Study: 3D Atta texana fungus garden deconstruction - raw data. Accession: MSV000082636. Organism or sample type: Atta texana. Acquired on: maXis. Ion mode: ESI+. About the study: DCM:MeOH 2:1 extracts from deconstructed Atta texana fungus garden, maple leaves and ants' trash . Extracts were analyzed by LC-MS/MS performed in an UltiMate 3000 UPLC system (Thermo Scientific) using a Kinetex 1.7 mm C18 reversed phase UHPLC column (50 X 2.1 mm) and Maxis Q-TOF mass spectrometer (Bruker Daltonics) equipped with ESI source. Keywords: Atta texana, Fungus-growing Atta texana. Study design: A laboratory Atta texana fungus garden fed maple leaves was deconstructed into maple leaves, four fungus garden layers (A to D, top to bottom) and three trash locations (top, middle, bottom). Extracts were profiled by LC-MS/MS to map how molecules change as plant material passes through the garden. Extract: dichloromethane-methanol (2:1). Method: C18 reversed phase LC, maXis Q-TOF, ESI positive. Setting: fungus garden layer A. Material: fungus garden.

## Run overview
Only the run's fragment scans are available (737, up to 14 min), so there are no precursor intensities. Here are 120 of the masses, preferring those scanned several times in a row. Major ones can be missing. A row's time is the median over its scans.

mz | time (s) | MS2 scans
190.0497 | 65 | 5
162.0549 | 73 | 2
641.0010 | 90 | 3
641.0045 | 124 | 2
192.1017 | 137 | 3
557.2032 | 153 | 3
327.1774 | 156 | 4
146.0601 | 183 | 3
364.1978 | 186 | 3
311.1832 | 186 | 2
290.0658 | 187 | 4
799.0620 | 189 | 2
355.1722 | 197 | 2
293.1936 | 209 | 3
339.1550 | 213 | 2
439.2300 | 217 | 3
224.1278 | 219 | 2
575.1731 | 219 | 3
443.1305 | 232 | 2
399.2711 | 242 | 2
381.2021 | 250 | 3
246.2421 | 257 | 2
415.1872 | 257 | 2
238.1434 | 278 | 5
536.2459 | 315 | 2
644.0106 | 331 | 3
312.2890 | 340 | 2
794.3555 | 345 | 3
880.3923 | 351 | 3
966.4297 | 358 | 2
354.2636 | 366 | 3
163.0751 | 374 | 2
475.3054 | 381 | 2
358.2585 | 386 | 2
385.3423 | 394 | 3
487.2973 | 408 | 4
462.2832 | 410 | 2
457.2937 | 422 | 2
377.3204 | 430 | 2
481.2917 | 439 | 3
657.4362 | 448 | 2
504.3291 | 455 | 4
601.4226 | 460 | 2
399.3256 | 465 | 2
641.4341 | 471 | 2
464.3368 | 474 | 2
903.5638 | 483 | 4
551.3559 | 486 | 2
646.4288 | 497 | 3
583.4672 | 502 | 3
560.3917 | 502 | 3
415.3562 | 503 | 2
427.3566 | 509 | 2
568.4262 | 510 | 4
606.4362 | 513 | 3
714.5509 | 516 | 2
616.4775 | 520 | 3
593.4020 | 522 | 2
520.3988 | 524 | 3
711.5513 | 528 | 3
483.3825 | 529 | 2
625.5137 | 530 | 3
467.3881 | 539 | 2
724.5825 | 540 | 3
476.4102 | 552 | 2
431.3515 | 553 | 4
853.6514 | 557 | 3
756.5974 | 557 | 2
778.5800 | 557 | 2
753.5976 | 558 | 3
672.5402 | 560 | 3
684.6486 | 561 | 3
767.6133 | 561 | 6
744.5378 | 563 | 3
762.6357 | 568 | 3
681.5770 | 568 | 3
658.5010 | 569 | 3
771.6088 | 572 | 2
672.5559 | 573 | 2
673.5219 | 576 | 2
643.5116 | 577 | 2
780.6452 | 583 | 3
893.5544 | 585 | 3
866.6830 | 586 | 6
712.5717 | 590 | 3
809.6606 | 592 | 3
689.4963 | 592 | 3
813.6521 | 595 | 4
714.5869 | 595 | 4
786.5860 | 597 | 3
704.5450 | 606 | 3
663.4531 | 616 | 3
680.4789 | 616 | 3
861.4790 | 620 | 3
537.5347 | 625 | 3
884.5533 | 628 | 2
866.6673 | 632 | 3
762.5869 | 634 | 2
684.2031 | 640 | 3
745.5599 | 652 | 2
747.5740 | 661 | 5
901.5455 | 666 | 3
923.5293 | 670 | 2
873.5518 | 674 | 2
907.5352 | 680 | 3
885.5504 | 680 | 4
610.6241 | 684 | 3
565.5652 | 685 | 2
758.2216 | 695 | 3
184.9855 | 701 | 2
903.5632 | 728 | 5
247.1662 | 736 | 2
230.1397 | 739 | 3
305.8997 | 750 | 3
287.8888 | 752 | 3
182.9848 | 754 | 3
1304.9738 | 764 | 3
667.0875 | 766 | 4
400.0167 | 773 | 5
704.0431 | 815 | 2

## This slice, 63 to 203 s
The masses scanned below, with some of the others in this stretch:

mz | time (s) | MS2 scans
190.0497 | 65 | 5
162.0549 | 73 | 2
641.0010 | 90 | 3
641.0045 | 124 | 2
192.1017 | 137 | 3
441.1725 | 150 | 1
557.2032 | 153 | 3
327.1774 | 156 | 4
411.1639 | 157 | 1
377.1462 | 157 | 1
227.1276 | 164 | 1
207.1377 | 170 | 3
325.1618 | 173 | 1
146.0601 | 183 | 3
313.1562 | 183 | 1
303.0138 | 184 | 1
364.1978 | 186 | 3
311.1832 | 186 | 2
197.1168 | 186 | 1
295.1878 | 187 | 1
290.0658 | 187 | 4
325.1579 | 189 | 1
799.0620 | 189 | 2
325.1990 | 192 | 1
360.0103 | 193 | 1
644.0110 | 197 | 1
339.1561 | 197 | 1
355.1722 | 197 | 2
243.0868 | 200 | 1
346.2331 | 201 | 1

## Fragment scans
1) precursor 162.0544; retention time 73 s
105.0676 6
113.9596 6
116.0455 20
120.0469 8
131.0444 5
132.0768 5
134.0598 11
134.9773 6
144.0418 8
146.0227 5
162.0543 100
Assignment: Composition C9H8NO2+; not identified further. Possibly formed in the source.

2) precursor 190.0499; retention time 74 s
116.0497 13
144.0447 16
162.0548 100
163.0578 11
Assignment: Likely Kynurenic acid, O=C(O)c1cc(=O)c2ccccc2[nH]1 (C10H7NO3, [M+H]+). (p = 0.80). Class: Quinolines and derivatives.
Possible structures for C10H7NO3 [M+H]+ (probability):
Kynurenic acid, O=C(O)c1cc(=O)c2ccccc2[nH]1, p=0.80
8-hydroxy-2-quinolinecarboxylic acid, O=C(O)c1ccc2cccc(O)c2n1, p=0.05
something else, p=0.15
Peak formulas, by exact mass:
116.0497: C8H6N+ (loss of C2H2O3)
144.0447: C9H6NO+ (loss of CH2O2)
162.0548: C9H8NO2+ (loss of CO)

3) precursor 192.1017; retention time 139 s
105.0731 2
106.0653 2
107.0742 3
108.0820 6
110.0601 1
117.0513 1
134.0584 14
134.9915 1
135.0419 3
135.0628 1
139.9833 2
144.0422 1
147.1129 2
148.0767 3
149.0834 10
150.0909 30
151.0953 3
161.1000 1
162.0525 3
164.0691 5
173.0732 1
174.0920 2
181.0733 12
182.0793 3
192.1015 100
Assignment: Composition C11H14NO2+; not identified further. A better scan would help confirm this.

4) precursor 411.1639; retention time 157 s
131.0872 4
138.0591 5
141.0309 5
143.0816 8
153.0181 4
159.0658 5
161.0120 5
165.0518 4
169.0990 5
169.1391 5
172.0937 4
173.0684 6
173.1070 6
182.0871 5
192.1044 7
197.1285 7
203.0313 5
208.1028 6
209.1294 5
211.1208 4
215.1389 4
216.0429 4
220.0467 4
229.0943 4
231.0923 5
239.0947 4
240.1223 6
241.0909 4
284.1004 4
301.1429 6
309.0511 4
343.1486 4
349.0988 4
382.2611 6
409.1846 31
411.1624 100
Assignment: Ion formula probably C18H28NaO9+. A better scan would help confirm this.

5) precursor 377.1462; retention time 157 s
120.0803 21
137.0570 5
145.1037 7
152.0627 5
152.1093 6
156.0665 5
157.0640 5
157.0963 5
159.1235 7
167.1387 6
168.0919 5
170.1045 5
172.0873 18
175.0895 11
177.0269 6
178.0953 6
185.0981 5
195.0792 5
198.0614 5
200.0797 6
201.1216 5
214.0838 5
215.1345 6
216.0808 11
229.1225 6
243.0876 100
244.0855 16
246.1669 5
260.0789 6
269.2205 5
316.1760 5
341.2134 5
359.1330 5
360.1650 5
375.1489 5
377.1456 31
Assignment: [M+H]+ of C17H20N4O6; best candidate, uncertain: Riboflavin, Cc1cc2nc3c(=O)[nH]c(=O)nc-3n(CC(O)C(O)C(O)CO)c2cc1C. (p = 0.58). Class: Pteridines and derivatives.
Possible structures for C17H20N4O6 [M+H]+ (probability):
Riboflavin, Cc1cc2nc3c(=O)[nH]c(=O)nc-3n(CC(O)C(O)C(O)CO)c2cc1C, p=0.58
Cc1ccc2c(nc3c(=O)[nH]c(=O)nc-3n2CC(O)C(O)C(O)CO)c1C, p=0.04
something else, p=0.38
Peak formulas, by exact mass:
120.0803: C8H10N+
157.0640: C11H9O+
157.0963: C7H13N2O2+
159.1235: C6H15N4O+
172.0873: C10H10N3+
216.0808: C16H10N+
229.1225: C15H17O2+
243.0876: C12H11N4O2+
244.0855: C16H10N3+
359.1330: C17H19N4O5+ (loss of H2O)
377.1456: C17H21N4O6+ precursor

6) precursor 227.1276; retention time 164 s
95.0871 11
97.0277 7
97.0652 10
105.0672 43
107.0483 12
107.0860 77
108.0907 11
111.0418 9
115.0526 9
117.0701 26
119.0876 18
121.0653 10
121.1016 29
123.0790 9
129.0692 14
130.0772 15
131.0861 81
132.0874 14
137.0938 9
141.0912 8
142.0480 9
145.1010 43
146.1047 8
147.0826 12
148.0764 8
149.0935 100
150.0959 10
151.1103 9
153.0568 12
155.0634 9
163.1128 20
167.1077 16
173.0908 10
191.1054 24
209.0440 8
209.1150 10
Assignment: Composition C12H19O4+; not identified further. This ion alone may not settle the call. (p = 0.98).
Peak formulas, by exact mass:
97.0277: C5H5O2+
97.0652: C6H9O+
107.0483: C7H7O+
107.0860: C8H11+
117.0701: C9H9+
121.0653: C8H9O+
121.1016: C9H13+
129.0692: C10H9+
130.0772: C10H10+•
131.0861: C10H11+
141.0912: C8H13O2+ (loss of C4H6O2)
145.1010: C11H13+

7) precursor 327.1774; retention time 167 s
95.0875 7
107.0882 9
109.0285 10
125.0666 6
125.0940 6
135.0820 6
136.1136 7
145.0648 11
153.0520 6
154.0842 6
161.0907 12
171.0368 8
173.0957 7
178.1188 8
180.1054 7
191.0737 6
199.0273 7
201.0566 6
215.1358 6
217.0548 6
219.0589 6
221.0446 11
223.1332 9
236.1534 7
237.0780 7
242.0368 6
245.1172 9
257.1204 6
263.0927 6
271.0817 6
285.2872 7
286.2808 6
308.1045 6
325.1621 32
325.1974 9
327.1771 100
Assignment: Ion formula probably C16H24N4NaO2+. A better scan would help confirm this.

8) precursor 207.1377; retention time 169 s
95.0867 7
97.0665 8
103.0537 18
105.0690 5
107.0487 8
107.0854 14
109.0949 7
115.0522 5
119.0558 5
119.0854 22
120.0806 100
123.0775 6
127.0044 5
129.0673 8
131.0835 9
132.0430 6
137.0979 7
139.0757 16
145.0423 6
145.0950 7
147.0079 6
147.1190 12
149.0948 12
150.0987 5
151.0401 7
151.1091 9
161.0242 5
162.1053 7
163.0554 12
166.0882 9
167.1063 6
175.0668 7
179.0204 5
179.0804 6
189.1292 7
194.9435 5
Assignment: Mass differences fit C5H8 to 139.0757. Fragments with one fitting formula: 139.0757 C8H11O2+, 119.0854 C9H11+, 107.0854 C8H11+, 105.0690 C8H9+, 103.0537 C8H7+.

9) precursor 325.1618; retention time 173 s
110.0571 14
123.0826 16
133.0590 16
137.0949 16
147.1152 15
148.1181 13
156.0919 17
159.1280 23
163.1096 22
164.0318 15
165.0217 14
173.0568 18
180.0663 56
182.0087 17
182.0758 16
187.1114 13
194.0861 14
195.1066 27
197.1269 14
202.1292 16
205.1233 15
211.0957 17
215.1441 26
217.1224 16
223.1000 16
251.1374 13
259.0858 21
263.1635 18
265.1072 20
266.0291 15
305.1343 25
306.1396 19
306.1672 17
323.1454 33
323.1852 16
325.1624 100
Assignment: Ion formula probably C15H26NaO6+. A better scan would help confirm this.

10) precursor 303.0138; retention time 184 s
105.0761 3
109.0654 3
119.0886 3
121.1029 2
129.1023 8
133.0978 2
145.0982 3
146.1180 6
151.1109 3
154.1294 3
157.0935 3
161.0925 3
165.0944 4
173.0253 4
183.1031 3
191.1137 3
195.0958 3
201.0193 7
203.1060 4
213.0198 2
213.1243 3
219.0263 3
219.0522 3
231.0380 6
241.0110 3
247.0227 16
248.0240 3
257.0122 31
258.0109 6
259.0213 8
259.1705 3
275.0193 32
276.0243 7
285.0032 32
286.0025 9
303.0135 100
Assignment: Mass differences fit H2O to 285.0032, CO to 275.0193.

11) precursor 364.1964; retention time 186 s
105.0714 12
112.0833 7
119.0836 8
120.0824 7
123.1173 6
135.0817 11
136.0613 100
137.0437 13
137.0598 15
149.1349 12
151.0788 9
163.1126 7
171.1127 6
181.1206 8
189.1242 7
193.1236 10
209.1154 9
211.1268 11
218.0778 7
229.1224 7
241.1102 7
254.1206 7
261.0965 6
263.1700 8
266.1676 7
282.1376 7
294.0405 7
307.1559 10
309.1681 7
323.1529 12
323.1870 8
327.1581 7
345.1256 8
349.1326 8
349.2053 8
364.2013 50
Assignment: Fragments with one fitting formula: 171.1127 C8H15N2O2+, 123.1173 C9H15+.

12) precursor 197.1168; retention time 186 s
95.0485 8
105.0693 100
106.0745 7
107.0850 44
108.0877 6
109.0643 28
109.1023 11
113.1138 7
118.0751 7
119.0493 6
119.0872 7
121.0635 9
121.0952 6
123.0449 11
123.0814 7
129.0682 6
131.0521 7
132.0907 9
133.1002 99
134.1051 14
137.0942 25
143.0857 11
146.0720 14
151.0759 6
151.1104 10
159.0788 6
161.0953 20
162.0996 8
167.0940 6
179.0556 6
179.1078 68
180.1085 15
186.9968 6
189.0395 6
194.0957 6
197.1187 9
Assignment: Likely Loliolide, CC1(C)CC(O)CC2(C)OC(=O)C=C12 (C11H16O3, [M+H]+). (p = 0.84).
Possible structures for C11H16O3 [M+H]+ (probability):
Loliolide, CC1(C)CC(O)CC2(C)OC(=O)C=C12, p=0.84
something else, p=0.16
Peak formulas, by exact mass:
95.0485: C6H7O+
105.0693: C8H9+ (loss of C3H8O3)
107.0850: C8H11+ (loss of C3H6O3)
109.0643: C7H9O+ (loss of C4H8O2)
119.0493: C8H7O+
123.0449: C7H7O2+ (loss of C4H10O)
133.1002: C10H13+ (loss of CH2O2 + H2O)
143.0857: C11H11+ (loss of 3 H2O)
146.0720: C10H10O+•
151.0759: C9H11O2+ (loss of C2H6O)
161.0953: C11H13O+ (loss of 2 H2O)
197.1187: C11H17O3+ precursor

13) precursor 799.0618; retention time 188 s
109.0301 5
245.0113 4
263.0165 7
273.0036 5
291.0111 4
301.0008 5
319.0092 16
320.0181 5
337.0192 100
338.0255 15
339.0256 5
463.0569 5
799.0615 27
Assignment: Likely formula C34H22O23 ([M+H]+, ion C34H23O23+). (p = 0.83). Class: Tannins.
Peak formulas, by exact mass:
337.0192: C14H9O10+
799.0615: C34H23O23+ precursor

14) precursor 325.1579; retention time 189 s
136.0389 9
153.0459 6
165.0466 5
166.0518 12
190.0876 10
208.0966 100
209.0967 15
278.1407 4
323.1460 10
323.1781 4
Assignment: Ion formula probably C16H25N2O3S+. (p = 0.59).
Peak formulas, by exact mass:
136.0389: C7H6NO2+
166.0518: C11H6N2+•
208.0966: C11H14NO3+
209.0967: C15H13O+

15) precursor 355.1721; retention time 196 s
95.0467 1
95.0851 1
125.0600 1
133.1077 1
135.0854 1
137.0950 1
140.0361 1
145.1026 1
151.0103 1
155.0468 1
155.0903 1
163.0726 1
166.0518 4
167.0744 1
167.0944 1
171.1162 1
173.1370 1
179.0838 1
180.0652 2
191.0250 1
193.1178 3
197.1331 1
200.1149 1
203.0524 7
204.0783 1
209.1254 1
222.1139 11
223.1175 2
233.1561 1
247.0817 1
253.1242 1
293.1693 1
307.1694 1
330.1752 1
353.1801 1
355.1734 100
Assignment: Fragments with one fitting formula: 171.1162 C13H15+, 125.0600 C7H9O2+, 95.0851 C7H11+.

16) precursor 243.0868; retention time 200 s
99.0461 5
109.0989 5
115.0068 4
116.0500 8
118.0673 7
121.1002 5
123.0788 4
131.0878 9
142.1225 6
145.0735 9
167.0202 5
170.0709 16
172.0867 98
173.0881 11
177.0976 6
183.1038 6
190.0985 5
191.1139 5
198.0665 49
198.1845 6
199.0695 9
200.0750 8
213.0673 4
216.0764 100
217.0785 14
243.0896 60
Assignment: Mass differences fit HCN to 216.0764, CH3NO to 198.0665. Tentative formulas, best first: C12H11N4O2+, score 0.76. The first would be C12H10N4O2 as [M+H]+. If C12H11N4O2+: fragments: 216.0764 C11H10N3O2+, 198.0665 C11H8N3O+, 172.0867 C10H10N3+, 170.0709 C10H8N3+, 116.0500 C8H6N+. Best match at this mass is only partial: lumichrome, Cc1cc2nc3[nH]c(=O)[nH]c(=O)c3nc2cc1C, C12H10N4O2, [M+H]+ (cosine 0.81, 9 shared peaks).

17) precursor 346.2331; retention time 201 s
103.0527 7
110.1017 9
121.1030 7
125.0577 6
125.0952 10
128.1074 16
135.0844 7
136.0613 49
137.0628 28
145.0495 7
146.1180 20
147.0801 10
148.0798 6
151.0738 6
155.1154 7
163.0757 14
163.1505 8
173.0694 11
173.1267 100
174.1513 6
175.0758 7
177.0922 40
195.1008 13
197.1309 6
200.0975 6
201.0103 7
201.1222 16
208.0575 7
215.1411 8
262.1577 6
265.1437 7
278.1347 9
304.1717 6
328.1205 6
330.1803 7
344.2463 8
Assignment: Fragments with one fitting formula: 146.1180 C7H16NO2+, 128.1074 C7H14NO+.

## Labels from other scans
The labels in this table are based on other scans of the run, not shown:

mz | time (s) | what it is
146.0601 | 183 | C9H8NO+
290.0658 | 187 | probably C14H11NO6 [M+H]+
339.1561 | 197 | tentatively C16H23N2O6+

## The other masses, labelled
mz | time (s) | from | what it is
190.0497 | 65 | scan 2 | likely Kynurenic acid, C10H7NO3 [M+H]+
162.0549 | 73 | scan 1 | probably C9H8NO2+
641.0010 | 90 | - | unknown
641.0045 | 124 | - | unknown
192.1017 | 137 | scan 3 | probably C11H14NO2+
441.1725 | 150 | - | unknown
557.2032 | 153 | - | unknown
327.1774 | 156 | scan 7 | tentatively C16H24N4NaO2+
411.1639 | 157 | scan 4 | tentatively C18H28NaO9+
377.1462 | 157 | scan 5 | tentatively Riboflavin, C17H20N4O6 [M+H]+
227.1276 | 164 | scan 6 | probably C12H19O4+
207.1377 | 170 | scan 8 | unknown
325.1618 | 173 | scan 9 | tentatively C15H26NaO6+
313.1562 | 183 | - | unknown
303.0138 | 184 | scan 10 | unknown
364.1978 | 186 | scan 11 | unknown
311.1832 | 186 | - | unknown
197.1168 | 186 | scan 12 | likely Loliolide, C11H16O3 [M+H]+
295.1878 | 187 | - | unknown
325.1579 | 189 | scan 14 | tentatively C16H25N2O3S+
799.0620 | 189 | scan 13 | probably C34H22O23 [M+H]+
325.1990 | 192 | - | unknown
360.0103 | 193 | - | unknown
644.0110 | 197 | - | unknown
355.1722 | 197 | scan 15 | unknown
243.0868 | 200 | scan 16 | unknown
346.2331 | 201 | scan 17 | unknown